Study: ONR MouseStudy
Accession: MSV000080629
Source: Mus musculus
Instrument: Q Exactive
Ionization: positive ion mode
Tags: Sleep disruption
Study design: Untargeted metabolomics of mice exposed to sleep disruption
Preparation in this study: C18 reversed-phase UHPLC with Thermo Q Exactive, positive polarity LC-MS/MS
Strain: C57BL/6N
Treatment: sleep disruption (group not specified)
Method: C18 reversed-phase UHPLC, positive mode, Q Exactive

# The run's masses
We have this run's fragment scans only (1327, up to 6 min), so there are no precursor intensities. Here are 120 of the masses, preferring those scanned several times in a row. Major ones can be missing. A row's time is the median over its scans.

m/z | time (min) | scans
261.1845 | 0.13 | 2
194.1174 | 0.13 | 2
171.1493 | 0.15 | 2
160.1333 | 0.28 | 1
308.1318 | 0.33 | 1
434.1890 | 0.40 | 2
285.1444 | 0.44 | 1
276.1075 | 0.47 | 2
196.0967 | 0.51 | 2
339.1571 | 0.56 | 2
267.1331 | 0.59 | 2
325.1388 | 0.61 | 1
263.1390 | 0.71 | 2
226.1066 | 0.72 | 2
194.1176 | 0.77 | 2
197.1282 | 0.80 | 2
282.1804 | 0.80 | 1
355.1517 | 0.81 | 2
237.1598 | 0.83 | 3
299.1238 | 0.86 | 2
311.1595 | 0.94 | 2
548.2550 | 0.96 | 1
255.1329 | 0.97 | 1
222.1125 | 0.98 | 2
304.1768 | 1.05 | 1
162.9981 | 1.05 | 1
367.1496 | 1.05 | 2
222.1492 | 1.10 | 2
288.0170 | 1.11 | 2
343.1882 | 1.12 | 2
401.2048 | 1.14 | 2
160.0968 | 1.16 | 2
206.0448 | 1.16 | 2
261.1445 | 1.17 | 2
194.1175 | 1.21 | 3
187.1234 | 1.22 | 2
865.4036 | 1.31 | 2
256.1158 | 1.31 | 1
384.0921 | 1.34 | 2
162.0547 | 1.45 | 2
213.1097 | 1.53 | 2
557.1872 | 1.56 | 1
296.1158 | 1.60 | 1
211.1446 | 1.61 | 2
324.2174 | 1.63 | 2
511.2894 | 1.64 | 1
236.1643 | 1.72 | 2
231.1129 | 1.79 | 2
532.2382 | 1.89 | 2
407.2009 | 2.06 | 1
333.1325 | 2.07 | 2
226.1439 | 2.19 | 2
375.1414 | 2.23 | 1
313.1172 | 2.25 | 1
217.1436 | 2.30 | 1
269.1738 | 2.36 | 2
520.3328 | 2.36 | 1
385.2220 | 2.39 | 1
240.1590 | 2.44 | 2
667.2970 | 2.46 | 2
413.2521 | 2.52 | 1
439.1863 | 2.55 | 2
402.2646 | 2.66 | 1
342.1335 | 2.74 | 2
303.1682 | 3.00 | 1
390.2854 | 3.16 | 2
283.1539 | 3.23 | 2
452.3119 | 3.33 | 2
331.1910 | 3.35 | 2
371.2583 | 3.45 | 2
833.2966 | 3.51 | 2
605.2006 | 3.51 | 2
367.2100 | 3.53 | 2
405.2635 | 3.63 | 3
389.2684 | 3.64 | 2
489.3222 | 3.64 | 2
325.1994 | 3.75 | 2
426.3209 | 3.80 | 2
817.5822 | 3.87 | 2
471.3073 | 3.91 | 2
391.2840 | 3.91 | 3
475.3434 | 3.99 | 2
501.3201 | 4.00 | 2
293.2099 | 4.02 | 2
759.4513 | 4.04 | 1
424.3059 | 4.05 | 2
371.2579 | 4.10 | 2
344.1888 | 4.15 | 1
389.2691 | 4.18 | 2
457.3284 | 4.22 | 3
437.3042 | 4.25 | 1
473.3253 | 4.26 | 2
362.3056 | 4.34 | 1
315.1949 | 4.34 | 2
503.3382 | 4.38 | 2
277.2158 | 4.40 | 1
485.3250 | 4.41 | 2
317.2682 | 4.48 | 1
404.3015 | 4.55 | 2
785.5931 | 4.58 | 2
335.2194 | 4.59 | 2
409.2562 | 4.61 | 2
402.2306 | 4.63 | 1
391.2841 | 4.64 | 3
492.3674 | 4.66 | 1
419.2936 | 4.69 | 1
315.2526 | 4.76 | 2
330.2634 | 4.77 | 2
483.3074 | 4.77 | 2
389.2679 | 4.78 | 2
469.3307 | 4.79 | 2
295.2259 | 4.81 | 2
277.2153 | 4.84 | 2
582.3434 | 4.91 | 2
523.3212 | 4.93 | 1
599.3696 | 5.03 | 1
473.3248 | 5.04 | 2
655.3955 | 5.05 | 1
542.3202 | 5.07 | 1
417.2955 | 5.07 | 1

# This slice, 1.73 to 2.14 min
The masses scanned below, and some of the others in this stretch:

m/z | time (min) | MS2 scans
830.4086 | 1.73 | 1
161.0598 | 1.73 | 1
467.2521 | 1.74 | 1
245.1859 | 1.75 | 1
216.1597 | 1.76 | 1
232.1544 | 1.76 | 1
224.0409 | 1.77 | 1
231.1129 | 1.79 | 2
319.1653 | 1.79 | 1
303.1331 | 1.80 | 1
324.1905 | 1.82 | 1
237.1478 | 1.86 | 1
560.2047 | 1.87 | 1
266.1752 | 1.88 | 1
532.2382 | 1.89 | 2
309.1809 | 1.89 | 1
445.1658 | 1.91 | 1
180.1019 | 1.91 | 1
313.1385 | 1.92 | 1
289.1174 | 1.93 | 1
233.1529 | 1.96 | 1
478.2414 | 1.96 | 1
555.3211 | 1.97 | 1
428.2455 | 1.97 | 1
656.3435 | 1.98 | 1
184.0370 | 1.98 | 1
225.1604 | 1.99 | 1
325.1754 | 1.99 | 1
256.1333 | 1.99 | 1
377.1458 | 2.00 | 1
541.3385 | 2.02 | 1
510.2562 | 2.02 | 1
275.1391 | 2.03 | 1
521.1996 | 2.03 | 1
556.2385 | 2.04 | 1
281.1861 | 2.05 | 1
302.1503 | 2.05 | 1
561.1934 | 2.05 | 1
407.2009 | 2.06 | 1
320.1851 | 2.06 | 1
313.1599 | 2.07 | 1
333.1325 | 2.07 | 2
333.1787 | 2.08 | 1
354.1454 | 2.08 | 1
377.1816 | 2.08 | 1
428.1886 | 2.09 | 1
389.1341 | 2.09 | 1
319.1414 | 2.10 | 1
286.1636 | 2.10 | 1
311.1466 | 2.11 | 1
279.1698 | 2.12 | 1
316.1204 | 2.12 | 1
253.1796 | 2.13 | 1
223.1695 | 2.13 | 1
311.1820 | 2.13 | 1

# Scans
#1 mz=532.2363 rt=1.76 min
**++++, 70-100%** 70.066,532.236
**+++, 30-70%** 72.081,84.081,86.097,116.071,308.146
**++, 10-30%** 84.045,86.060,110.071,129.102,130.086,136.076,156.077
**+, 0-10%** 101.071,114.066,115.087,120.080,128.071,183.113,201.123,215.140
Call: Fragments with one fitting formula: 136.076 C8H10NO+, 128.071 C6H10NO2+, 120.080 C8H10N+, 116.071 C5H10NO2+, 115.087 C5H11N2O+, 101.071 C4H9N2O+, 86.097 C5H12N+, 86.060 C4H8NO+, 84.081 C5H10N+, 84.045 C4H6NO+, 72.081 C4H10N+, 70.066 C4H8N+. Possible markers: 86.097 (leucine or isoleucine immonium), 84.081 (lysine or pipecolate immonium), 70.066 (proline immonium). Ranked ion formulas (unconfirmed): C19H38N3O14+, score 0.10. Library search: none.

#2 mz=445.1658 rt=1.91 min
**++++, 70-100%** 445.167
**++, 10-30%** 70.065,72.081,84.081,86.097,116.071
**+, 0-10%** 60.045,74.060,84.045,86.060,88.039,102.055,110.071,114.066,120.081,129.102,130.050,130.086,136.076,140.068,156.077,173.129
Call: Fragments with one fitting formula: 130.050 C5H8NO3+, 120.081 C8H10N+, 116.071 C5H10NO2+, 102.055 C4H8NO2+, 88.039 C3H6NO2+, 86.097 C5H12N+, 86.060 C4H8NO+, 84.081 C5H10N+, 84.045 C4H6NO+, 74.060 C3H8NO+, 72.081 C4H10N+, 70.065 C4H8N+, 60.045 C2H6NO+. Possible markers: 86.097 (leucine or isoleucine immonium), 84.081 (lysine or pipecolate immonium), 84.045 (glutamate or glutamine fragment). Ranked ion formulas (unconfirmed): C28H21N4O2+, score 0.13. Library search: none.

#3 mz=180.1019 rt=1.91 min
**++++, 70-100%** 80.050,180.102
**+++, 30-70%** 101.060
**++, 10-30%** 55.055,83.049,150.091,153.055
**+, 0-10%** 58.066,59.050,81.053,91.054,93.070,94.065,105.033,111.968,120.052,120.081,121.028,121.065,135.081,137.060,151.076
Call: [M]+ of C10H14NO2; best candidate, uncertain: carboxybutylpyridinium, O=C(O)CCCC[n+]1ccccc1. (p = 0.66).
Possible structures for C10H14NO2 [M]+ (probability):
  carboxybutylpyridinium, O=C(O)CCCC[n+]1ccccc1 0.66
  something else 0.34
Assigned peaks:
  55.055 = C4H7+ (C6H7NO2 lost)
  58.066 = C3H8N+ (C7H6O2 lost)
  59.050 = C3H7O+ (C7H7NO lost)
  80.050 = C5H6N+ (C5H8O2 lost)
  83.049 = C5H7O+ (C5H7NO lost)
  91.054 = C7H7+ (C3H7NO2 lost)
  93.070 = C7H9+ (C3H5NO2 lost)
  94.065 = C6H8N+ (C4H6O2 lost)
  101.060 = C5H9O2+ (C5H5N lost)
  105.033 = C7H5O+ (C3H9NO lost)
  120.081 = C8H10N+ (C2H4O2 lost)
  121.028 = C7H5O2+ (C3H9N lost)
  121.065 = C8H9O+ (C2H5NO lost)
  135.081 = C9H11O+ (CH3NO lost)
  137.060 = C8H9O2+ (C2H5N lost)
  150.091 = C9H12NO+ (CH2O lost)
  151.076 = C9H11O2+ (CH3N lost)
  180.102 = precursor

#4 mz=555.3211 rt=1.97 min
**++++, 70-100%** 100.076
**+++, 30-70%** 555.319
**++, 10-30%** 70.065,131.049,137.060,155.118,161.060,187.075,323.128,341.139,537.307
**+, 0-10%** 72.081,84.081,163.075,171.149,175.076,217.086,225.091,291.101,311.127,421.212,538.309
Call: Formula C35H42N2O4 ([M+H]+), rings plus double bonds: 16. No structure assigned.
Assigned peaks:
  70.065 = C4H8N+
  72.081 = C4H10N+
  84.081 = C5H10N+
  100.076 = C5H10NO+
  131.049 = C9H7O+
  137.060 = C8H9O2+
  155.118 = C8H15N2O+
  161.060 = C10H9O2+
  163.075 = C10H11O2+
  171.149 = C9H19N2O+
  175.076 = C11H11O2+
  187.075 = C12H11O2+
  217.086 = C13H13O3+
  225.091 = C15H13O2+
  291.101 = C19H15O3+
  311.127 = C19H19O4+
  323.128 = C20H19O4+
  421.212 = C25H29N2O4+ (C10H14 lost)
  555.319 = precursor

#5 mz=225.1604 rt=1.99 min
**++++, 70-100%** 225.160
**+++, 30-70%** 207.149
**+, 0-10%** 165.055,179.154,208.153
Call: Ion C12H21N2O2+, likely [M+H]+ of C12H20N2O2; structure open. (p = 0.93).
Possible structures for C12H20N2O2 [M+H]+ (probability):
  8-(1-methylimidazol-2-yl)octanoic acid, Cn1ccnc1CCCCCCCC(=O)O 0.15
  something else 0.85
Assigned peaks:
  179.154 = C11H19N2+ (CH2O2 lost)
  207.149 = C12H19N2O+ (H2O lost)
  225.160 = precursor

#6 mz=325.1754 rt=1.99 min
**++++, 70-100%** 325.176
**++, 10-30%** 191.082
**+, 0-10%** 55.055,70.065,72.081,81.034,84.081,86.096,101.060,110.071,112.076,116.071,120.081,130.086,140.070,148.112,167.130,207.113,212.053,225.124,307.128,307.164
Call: Tentative composition C16H25N2O5+. (p = 0.56).
Assigned peaks:
  55.055 = C4H7+
  70.065 = C4H8N+
  72.081 = C4H10N+
  81.034 = C5H5O+
  84.081 = C5H10N+
  86.096 = C5H12N+
  101.060 = C5H9O2+
  112.076 = C6H10NO+
  116.071 = C5H10NO2+
  120.081 = C8H10N+
  130.086 = C6H12NO2+ (C10H13NO3 lost)
  140.070 = C7H10NO2+ (C9H15NO3 lost)
  148.112 = C10H14N+ (C6H11NO5 lost)
  191.082 = C10H11N2O2+ (C6H14O3 lost)
  207.113 = C11H15N2O2+ (C5H10O3 lost)
  225.124 = C11H17N2O3+ (C5H8O2 lost)
  307.164 = C16H23N2O4+ (H2O lost)
  325.176 = precursor

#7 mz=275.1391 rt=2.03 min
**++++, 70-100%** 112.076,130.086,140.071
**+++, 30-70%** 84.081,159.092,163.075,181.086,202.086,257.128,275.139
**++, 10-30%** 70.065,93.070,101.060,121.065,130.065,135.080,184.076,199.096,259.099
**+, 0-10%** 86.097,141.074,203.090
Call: Ion C15H19N2O3+, likely [M+H]+ of C15H18N2O3; structure open. This scan alone may not settle the call. (p = 0.88).
Assigned peaks:
  70.065 = C4H8N+
  84.081 = C5H10N+ (C10H9NO3 lost)
  86.097 = C5H12N+ (C10H7NO3 lost)
  93.070 = C7H9+ (C8H10N2O3 lost)
  101.060 = C5H9O2+ (C10H10N2O lost)
  112.076 = C6H10NO+ (C9H9NO2 lost)
  121.065 = C8H9O+ (C7H10N2O2 lost)
  130.065 = C9H8N+ (C6H11NO3 lost)
  130.086 = C6H12NO2+ (C9H7NO lost)
  135.080 = C9H11O+ (C6H8N2O2 lost)
  140.071 = C7H10NO2+ (C8H9NO lost)
  159.092 = C10H11N2+ (C5H8O3 lost)
  163.075 = C10H11O2+ (C5H8N2O lost)
  181.086 = C10H13O3+ (C5H6N2 lost)
  184.076 = C12H10NO+ (C3H9NO2 lost)
  202.086 = C12H12NO2+ (C3H7NO lost)
  257.128 = C15H17N2O2+ (H2O lost)
  275.139 = precursor

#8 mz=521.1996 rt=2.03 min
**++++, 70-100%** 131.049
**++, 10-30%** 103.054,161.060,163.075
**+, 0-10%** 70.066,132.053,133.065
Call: Composition C26H33O11+; not identified further. (p = 1.00).
Assigned peaks:
  103.054 = C8H7+
  131.049 = C9H7O+
  133.065 = C9H9O+
  161.060 = C10H9O2+
  163.075 = C10H11O2+

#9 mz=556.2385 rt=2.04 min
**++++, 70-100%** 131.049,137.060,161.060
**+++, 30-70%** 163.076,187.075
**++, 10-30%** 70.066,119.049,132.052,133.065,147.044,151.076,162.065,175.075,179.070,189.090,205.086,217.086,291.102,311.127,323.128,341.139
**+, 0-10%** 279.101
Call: Composition C26H38NO12+; not identified further. (p = 1.00).
Assigned peaks:
  119.049 = C8H7O+
  131.049 = C9H7O+
  133.065 = C9H9O+
  137.060 = C8H9O2+
  147.044 = C9H7O2+
  151.076 = C9H11O2+
  161.060 = C10H9O2+
  163.076 = C10H11O2+
  175.075 = C11H11O2+
  179.070 = C10H11O3+
  187.075 = C12H11O2+
  189.090 = C12H13O2+
  205.086 = C12H13O3+
  217.086 = C13H13O3+
  279.101 = C18H15O3+
  291.102 = C19H15O3+

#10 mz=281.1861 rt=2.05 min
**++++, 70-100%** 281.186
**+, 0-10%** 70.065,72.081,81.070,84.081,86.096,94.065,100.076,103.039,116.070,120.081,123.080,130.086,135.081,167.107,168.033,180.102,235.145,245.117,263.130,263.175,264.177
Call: Tentative composition C15H25N2O3+. (p = 0.59).
Assigned peaks:
  70.065 = C4H8N+
  72.081 = C4H10N+
  81.070 = C6H9+
  84.081 = C5H10N+ (C10H15NO3 lost)
  86.096 = C5H12N+ (C10H13NO3 lost)
  94.065 = C6H8N+ (C9H17NO3 lost)
  100.076 = C5H10NO+ (C10H15NO2 lost)
  103.039 = C4H7O3+ (C11H18N2 lost)
  116.070 = C5H10NO2+ (C10H15NO lost)
  120.081 = C8H10N+ (C7H15NO3 lost)
  123.080 = C8H11O+ (C7H14N2O2 lost)
  130.086 = C6H12NO2+ (C9H13NO lost)
  135.081 = C9H11O+ (C6H14N2O2 lost)
  167.107 = C10H15O2+ (C5H10N2O lost)
  180.102 = C10H14NO2+ (C5H11NO lost)
  235.145 = C13H19N2O2+ (C2H6O lost)
  263.175 = C15H23N2O2+ (H2O lost)
  281.186 = precursor

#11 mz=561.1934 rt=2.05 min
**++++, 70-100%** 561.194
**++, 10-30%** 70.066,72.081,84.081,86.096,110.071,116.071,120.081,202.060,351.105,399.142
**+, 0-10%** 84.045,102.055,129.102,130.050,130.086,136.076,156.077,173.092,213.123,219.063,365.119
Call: Precursor loses C6H10O5 to 399.142. Fragments with one fitting formula: 173.092 C7H13N2O3+, 156.077 C6H10N3O2+, 130.086 C6H12NO2+, 130.050 C5H8NO3+, 120.081 C8H10N+, 116.071 C5H10NO2+, 110.071 C5H8N3+, 102.055 C4H8NO2+, 86.096 C5H12N+, 84.081 C5H10N+, 84.045 C4H6NO+, 72.081 C4H10N+, 70.066 C4H8N+. Possible markers: 120.081 (phenylalanine immonium), 110.071 (histidine immonium), 86.096 (leucine or isoleucine immonium). No formula scored well. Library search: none.

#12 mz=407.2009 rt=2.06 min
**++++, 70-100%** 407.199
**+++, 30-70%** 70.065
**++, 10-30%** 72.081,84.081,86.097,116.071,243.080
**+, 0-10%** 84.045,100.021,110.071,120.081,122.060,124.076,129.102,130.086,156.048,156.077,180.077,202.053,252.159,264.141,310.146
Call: Tentative composition C16H28N6NaO5+. This spectrum alone may not be enough to confirm it. (p = 0.63).
Assigned peaks:
  70.065 = C4H8N+
  72.081 = C4H10N+
  84.045 = C4H6NO+
  84.081 = C5H10N+
  86.097 = C5H12N+
  110.071 = C5H8N3+
  116.071 = C5H10NO2+
  120.081 = C8H10N+
  122.060 = C7H8NO+
  124.076 = C7H10NO+
  129.102 = C6H13N2O+
  130.086 = C6H12NO2+
  156.077 = C6H10N3O2+
  180.077 = C8H10N3O2+
  407.199 = precursor

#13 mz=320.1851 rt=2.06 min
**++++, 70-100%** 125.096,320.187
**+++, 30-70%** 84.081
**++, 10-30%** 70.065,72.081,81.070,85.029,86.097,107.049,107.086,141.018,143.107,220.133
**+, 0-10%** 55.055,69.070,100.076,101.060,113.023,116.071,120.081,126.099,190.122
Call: Tentative composition C18H26NO4+. (p = 0.64).
Assigned peaks:
  55.055 = C4H7+
  69.070 = C5H9+
  70.065 = C4H8N+
  72.081 = C4H10N+
  81.070 = C6H9+
  84.081 = C5H10N+
  85.029 = C4H5O2+
  86.097 = C5H12N+
  100.076 = C5H10NO+
  101.060 = C5H9O2+
  107.049 = C7H7O+
  107.086 = C8H11+
  113.023 = C5H5O3+
  116.071 = C5H10NO2+
  120.081 = C8H10N+
  125.096 = C8H13O+ (C10H13NO3 lost)
  141.018 = C6H5O4+ (C12H21N lost)
  143.107 = C8H15O2+ (C10H11NO2 lost)
  190.122 = C12H16NO+ (C6H10O3 lost)
  220.133 = C13H18NO2+ (C5H8O2 lost)
  320.187 = precursor

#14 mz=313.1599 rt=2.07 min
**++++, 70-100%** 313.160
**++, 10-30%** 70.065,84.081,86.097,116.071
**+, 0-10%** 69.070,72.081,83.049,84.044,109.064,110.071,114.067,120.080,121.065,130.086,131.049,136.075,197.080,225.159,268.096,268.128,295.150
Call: Precursor loses H2O to 295.150. Fragments with one fitting formula: 121.065 C8H9O+, 116.071 C5H10NO2+, 110.071 C5H8N3+, 86.097 C5H12N+, 84.081 C5H10N+, 84.044 C4H6NO+, 83.049 C5H7O+, 72.081 C4H10N+, 70.065 C4H8N+, 69.070 C5H9+. Possible markers: 110.071 (histidine immonium), 86.097 (leucine or isoleucine immonium), 84.081 (lysine or pipecolate immonium). Ranked ion formulas (unconfirmed): C12H21N6O4+, score 0.31; C11H25N2O8+, score 0.28. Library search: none.

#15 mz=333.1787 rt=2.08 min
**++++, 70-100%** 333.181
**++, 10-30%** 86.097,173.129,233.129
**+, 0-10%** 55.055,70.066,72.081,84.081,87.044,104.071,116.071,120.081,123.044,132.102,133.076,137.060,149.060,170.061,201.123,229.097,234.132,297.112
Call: Tentative composition C18H25N2O4+. (p = 0.54).
Assigned peaks:
  55.055 = C4H7+
  70.066 = C4H8N+
  72.081 = C4H10N+
  84.081 = C5H10N+
  86.097 = C5H12N+
  87.044 = C4H7O2+
  104.071 = C4H10NO2+
  116.071 = C5H10NO2+
  120.081 = C8H10N+
  123.044 = C7H7O2+
  132.102 = C6H14NO2+
  133.076 = C8H9N2+
  137.060 = C8H9O2+ (C10H16N2O2 lost)
  149.060 = C9H9O2+ (C9H16N2O2 lost)
  170.061 = C11H8NO+ (C7H17NO3 lost)
  173.129 = C8H17N2O2+ (C10H8O2 lost)
  201.123 = C9H17N2O3+ (C9H8O lost)
  229.097 = C13H13N2O2+ (C5H12O2 lost)
  233.129 = C13H17N2O2+ (C5H8O2 lost)
  333.181 = precursor

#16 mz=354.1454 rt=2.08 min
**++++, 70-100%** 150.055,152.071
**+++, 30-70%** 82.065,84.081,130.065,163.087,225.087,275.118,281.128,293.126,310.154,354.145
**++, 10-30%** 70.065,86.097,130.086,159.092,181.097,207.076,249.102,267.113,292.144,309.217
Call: Ion C19H20N3O4+, likely [M+H]+ of C19H19N3O4; structure open. (p = 0.85).
Possible structures for C19H19N3O4 [M+H]+ (probability):
  Cc1ncc(CO)c(C2NC(C(=O)O)Cc3c2[nH]c2ccccc32)c1O 0.46
  Cc1ncc(CO)c(C=NC(Cc2c[nH]c3ccccc23)C(=O)O)c1O 0.09
  O=C(O)C1=CC(=CC=NC(Cc2c[nH]c3ccccc23)C(=O)O)CCN1 0.03
  something else 0.42
Assigned peaks:
  70.065 = C4H8N+
  82.065 = C5H8N+
  84.081 = C5H10N+
  86.097 = C5H12N+
  130.065 = C9H8N+
  130.086 = C6H12NO2+
  150.055 = C8H8NO2+
  152.071 = C8H10NO2+
  159.092 = C10H11N2+ (C9H9NO4 lost)
  163.087 = C9H11N2O+ (C10H9NO3 lost)
  181.097 = C9H13N2O2+ (C10H7NO2 lost)
  207.076 = C10H11N2O3+ (C9H9NO lost)
  225.087 = C10H13N2O4+ (C9H7N lost)
  249.102 = C16H13N2O+ (C3H7NO3 lost)
  267.113 = C16H15N2O2+ (C3H5NO2 lost)
  275.118 = C18H15N2O+ (CH5NO3 lost)
  281.128 = C17H17N2O2+ (C2H3NO2 lost)
  292.144 = C18H18N3O+ (CH2O3 lost)
  310.154 = C18H20N3O2+ (CO2 lost)
  354.145 = precursor

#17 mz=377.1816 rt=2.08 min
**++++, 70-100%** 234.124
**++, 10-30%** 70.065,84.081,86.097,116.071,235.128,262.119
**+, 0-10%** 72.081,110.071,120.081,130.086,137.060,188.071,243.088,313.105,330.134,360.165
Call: Tentatively Asn-Phe-Pro, NC(=O)CC(N)C(=O)NC(Cc1ccccc1)C(=O)N1CCCC1C(=O)O or a related isomer (C18H24N4O5, [M+H]+). (p = 0.52).
Possible structures for C18H24N4O5 [M+H]+ (probability):
  Asn-Phe-Pro, NC(=O)CC(N)C(=O)NC(Cc1ccccc1)C(=O)N1CCCC1C(=O)O 0.41
  Phe-Asn-Pro, NC(=O)CC(NC(=O)C(N)Cc1ccccc1)C(=O)N1CCCC1C(=O)O 0.11
  NCC(=O)NCC(=O)NC(Cc1ccccc1)C(=O)N1CCCC1C(=O)O 0.07
  something else 0.41
Assigned peaks:
  70.065 = C4H8N+
  72.081 = C4H10N+
  84.081 = C5H10N+
  86.097 = C5H12N+
  110.071 = C5H8N3+
  116.071 = C5H10NO2+
  120.081 = C8H10N+
  130.086 = C6H12NO2+
  137.060 = C8H9O2+
  188.071 = C11H10NO2+ (C7H15N3O3 lost)
  234.124 = C12H16N3O2+ (C6H9NO3 lost)
  243.088 = C12H11N4O2+ (C6H14O3 lost)
  262.119 = C13H16N3O3+ (C5H9NO2 lost)

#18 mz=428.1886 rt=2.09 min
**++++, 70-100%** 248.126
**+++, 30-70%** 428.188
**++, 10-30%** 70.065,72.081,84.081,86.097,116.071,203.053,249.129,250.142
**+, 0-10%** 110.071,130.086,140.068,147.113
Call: Ion C18H31NNaO9+, likely [M+Na]+ of C18H31NO9; structure open. (p = 0.86).
Assigned peaks:
  70.065 = C4H8N+
  72.081 = C4H10N+
  84.081 = C5H10N+
  86.097 = C5H12N+
  116.071 = C5H10NO2+
  130.086 = C6H12NO2+
  140.068 = C5H11NNaO2+
  203.053 = C6H12NaO6+
  248.126 = C12H19NNaO3+ (C6H12O6 lost)
  250.142 = C12H21NNaO3+ (C6H10O6 lost)
  428.188 = precursor

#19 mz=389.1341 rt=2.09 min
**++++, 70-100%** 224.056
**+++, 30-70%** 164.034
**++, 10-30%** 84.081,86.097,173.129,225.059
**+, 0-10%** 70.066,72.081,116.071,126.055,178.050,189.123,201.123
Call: Ion C19H21N2O7+, likely [M+H]+ of C19H20N2O7; structure open. (p = 0.86). Class: Carboxylic acids and derivatives. This scan alone may not settle the call.
Assigned peaks:
  70.066 = C4H8N+
  72.081 = C4H10N+
  84.081 = C5H10N+
  86.097 = C5H12N+
  116.071 = C5H10NO2+
  126.055 = C6H8NO2+
  164.034 = C8H6NO3+
  178.050 = C9H8NO3+
  224.056 = C10H10NO5+ (C9H11NO2 lost)

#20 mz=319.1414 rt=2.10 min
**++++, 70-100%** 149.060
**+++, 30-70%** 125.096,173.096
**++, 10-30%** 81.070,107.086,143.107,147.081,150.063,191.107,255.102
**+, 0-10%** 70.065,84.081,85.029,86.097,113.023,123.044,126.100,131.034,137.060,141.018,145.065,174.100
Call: Fragments with one fitting formula: 143.107 C8H15O2+, 125.096 C8H13O+, 123.044 C7H7O2+, 113.023 C5H5O3+, 107.086 C8H11+, 86.097 C5H12N+, 85.029 C4H5O2+, 84.081 C5H10N+, 81.070 C6H9+. No formula scored well. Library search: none.

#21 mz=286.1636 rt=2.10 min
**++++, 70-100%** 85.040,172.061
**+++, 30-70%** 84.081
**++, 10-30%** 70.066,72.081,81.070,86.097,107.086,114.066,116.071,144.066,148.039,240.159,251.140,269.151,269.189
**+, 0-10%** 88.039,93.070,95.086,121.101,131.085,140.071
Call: Precursor loses CH2O2 to 240.159. Fragments with one fitting formula: 144.066 C6H10NO3+, 131.085 C10H11+, 116.071 C5H10NO2+, 107.086 C8H11+, 95.086 C7H11+, 93.070 C7H9+, 88.039 C3H6NO2+, 86.097 C5H12N+, 85.040 C3H5N2O+, 84.081 C5H10N+, 81.070 C6H9+, 72.081 C4H10N+, 70.066 C4H8N+. Possible markers: 86.097 (leucine or isoleucine immonium), 84.081 (lysine or pipecolate immonium), 70.066 (proline immonium). No formula scored well. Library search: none.

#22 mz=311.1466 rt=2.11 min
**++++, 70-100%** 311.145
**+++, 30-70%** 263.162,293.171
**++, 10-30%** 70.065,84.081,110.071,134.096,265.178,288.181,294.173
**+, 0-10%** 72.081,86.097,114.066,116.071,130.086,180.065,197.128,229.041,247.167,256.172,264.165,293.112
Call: Fragments with one fitting formula: 134.096 C9H12N+, 116.071 C5H10NO2+, 114.066 C4H8N3O+, 86.097 C5H12N+, 84.081 C5H10N+, 72.081 C4H10N+, 70.065 C4H8N+. Possible markers: 86.097 (leucine or isoleucine immonium), 84.081 (lysine or pipecolate immonium), 70.065 (proline immonium). No formula scored well. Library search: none.

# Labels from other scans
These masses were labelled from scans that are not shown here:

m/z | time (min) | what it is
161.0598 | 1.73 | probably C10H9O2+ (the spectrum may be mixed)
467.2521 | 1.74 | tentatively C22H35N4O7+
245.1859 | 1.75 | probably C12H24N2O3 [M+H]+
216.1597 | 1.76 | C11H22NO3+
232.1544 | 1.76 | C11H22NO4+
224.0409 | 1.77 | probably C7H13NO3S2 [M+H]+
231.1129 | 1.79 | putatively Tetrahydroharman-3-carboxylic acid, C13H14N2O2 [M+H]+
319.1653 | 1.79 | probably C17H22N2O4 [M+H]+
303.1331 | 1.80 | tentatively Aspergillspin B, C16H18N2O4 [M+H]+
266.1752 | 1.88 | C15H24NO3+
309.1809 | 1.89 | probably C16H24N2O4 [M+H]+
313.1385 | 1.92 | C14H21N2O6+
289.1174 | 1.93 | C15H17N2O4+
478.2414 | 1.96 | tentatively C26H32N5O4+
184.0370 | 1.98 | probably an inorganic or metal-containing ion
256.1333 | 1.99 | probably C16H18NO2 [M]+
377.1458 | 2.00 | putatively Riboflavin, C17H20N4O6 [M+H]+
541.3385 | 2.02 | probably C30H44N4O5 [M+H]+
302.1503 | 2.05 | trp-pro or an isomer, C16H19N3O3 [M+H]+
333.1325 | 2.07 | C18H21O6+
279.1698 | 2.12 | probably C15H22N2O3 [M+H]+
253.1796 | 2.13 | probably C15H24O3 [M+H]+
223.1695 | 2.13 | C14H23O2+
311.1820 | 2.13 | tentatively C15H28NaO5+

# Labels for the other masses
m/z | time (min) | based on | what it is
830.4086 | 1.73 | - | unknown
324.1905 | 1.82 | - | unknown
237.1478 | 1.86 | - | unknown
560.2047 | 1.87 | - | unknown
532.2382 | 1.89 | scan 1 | unknown
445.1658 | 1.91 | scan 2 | unknown
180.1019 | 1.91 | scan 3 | tentatively carboxybutylpyridinium, C10H14NO2 [M]+
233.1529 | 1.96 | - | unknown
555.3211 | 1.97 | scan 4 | probably C35H42N2O4 [M+H]+
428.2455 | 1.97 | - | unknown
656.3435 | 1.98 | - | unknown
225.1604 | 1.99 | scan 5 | probably C12H20N2O2 [M+H]+
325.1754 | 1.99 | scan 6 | tentatively C16H25N2O5+
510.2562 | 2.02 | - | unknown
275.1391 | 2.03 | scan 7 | probably C15H18N2O3 [M+H]+
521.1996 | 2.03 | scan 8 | C26H33O11+
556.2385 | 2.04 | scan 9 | C26H38NO12+
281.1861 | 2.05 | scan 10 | tentatively C15H25N2O3+
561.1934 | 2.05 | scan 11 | unknown
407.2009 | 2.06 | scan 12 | tentatively C16H28N6NaO5+
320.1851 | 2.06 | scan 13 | tentatively C18H26NO4+
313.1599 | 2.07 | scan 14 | unknown
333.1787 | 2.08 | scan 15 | tentatively C18H25N2O4+
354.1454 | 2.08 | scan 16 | probably C19H19N3O4 [M+H]+
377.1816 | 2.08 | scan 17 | tentatively Asn-Phe-Pro or an isomer, C18H24N4O5 [M+H]+
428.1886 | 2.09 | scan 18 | probably C18H31NO9 [M+Na]+
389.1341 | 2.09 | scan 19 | probably C19H20N2O7 [M+H]+
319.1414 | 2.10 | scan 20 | unknown
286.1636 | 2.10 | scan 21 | unknown
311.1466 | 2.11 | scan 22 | unknown
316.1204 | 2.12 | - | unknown